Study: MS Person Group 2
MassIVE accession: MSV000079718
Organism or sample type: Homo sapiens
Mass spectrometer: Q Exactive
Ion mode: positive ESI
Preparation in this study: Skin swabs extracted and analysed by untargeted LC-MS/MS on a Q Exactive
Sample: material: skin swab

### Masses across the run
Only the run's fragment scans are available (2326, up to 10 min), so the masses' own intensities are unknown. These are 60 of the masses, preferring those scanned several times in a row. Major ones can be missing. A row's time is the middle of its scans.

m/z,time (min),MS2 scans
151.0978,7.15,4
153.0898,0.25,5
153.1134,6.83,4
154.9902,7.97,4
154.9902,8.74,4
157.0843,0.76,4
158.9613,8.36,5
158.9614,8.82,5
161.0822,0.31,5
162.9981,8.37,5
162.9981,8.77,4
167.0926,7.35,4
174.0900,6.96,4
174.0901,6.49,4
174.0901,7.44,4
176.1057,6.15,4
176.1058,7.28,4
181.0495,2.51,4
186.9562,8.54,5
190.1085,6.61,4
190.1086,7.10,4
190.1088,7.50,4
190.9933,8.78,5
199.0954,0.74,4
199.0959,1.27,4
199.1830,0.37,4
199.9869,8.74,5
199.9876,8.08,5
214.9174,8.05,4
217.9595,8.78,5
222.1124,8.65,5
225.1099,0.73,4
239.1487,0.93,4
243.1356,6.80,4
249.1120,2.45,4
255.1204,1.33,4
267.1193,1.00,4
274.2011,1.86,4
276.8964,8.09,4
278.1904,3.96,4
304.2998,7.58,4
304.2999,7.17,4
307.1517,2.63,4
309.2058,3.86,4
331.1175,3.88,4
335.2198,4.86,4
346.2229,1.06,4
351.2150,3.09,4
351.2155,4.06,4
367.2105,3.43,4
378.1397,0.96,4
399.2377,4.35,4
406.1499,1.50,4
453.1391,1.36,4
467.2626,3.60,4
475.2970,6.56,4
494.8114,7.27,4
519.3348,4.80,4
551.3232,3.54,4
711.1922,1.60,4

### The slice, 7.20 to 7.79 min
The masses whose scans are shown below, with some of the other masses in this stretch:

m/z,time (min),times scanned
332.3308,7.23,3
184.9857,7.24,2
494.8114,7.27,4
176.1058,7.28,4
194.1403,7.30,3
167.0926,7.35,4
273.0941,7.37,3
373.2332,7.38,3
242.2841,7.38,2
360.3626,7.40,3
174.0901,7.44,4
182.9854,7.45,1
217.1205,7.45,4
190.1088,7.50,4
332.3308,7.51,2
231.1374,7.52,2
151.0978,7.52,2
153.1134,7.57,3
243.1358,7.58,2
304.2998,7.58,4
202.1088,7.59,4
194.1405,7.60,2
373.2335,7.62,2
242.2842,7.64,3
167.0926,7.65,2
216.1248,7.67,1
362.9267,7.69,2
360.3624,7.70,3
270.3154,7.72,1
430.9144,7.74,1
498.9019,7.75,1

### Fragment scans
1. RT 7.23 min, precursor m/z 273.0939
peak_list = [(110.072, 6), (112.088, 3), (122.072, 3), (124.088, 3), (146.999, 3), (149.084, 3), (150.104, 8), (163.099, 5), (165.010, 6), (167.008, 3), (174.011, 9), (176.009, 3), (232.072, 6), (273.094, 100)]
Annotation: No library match. No confident formula.

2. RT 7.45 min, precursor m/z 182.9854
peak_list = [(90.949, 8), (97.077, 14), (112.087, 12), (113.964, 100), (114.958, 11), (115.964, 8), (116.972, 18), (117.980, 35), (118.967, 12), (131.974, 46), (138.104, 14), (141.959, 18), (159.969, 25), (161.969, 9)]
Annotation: Reads as inorganic or metal-containing ion. (p = 0.80)

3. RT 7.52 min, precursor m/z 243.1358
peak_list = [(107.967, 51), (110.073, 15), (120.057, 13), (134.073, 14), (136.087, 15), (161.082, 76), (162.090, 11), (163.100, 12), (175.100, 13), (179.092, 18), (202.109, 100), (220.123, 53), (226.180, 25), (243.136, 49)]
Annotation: The ion is C12H15N6+. Another ion of the same compound would help confirm this.

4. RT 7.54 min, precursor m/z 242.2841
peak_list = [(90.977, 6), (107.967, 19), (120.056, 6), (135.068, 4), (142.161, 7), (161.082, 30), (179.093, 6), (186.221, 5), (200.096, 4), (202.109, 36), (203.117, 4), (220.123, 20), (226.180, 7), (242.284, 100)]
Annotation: Ion formula probably C16H36N+. Some main peaks are unassigned, so the spectrum may be mixed.

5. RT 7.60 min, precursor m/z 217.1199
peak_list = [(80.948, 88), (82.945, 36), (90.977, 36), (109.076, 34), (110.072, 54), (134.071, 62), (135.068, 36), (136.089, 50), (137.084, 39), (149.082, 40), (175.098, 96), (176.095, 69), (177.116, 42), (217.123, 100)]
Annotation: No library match. No confident formula. Fragments with one fitting formula: 134.071 C7H8N3+, 110.072 C5H8N3+, 109.076 C6H9N2+. Often a marker: 110.072 (histidine immonium); isomers are possible.

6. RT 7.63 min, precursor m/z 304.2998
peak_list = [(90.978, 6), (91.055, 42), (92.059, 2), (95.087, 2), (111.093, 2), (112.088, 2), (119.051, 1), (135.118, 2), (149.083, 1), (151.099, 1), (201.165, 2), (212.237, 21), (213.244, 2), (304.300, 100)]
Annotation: Benzododecinium, CCCCCCCCCCCC[N+](C)(C)Cc1ccccc1 or a close isomer (C21H38N, [M]+). This scan alone may not settle the call. (p = 0.90).
Peak formulas, by exact mass: 304.300: precursor; 212.237: C14H30N+ (C7H8 lost); 95.087: C7H11+; 91.055: C7H7+

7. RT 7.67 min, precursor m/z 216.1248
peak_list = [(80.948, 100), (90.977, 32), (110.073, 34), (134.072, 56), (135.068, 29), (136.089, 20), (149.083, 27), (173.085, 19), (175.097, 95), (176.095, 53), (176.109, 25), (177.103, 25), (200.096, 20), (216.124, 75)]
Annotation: Ion formula probably C11H14N5+. Another ion of the same compound would help confirm this. Some main peaks are unassigned, so the spectrum may be mixed.

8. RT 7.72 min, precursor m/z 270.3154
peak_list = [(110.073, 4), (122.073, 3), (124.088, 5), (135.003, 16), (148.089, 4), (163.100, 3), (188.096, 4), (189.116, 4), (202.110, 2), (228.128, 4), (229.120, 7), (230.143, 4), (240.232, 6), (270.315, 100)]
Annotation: Ion formula probably C18H40N+.

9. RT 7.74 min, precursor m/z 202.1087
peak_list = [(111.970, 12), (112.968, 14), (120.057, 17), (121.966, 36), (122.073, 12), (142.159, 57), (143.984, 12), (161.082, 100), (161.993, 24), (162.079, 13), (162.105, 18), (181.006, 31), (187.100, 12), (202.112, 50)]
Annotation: The ion is C10H12N5+. This scan alone may not settle the call. Some main peaks are unassigned, so the spectrum may be mixed.

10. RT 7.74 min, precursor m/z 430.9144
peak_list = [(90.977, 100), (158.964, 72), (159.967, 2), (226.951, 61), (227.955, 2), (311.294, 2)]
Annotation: Reads as salt cluster ion. (p = 0.84)

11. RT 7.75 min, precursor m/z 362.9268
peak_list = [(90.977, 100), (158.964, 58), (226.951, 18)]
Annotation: Reads as salt cluster ion. (p = 0.94)

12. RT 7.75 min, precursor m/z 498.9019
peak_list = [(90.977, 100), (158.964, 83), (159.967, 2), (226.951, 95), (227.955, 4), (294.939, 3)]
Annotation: Reads as salt cluster ion. (p = 0.96)

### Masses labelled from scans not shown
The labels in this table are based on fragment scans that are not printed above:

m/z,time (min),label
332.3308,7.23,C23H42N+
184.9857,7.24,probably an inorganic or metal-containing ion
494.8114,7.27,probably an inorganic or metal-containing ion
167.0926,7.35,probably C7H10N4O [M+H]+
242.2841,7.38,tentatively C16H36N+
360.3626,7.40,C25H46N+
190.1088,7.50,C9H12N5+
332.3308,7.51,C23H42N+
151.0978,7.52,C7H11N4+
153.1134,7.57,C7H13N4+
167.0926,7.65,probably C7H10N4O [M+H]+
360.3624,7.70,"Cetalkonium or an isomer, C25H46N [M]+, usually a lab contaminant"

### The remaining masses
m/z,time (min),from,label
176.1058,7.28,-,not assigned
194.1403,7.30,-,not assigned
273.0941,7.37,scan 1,not assigned
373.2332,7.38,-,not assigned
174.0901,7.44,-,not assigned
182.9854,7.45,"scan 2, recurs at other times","probably an inorganic or metal-containing ion (perhaps background, or a peak's tail)"
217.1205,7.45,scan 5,not assigned
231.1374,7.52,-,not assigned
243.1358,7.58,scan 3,probably C12H15N6+
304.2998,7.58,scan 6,"likely Benzododecinium or an isomer, C21H38N [M]+, usually a lab contaminant"
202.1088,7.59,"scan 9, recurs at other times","probably C10H12N5+ (the spectrum may be mixed) (perhaps background, or a peak's tail)"
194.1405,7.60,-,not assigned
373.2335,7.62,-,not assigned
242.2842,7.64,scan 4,tentatively C16H36N+ (the spectrum may be mixed)
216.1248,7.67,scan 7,tentatively C11H14N5+ (the spectrum may be mixed)
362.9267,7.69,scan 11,probably a salt cluster ion
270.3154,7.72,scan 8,tentatively C18H40N+
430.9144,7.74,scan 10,probably a salt cluster ion
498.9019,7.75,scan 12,probably a salt cluster ion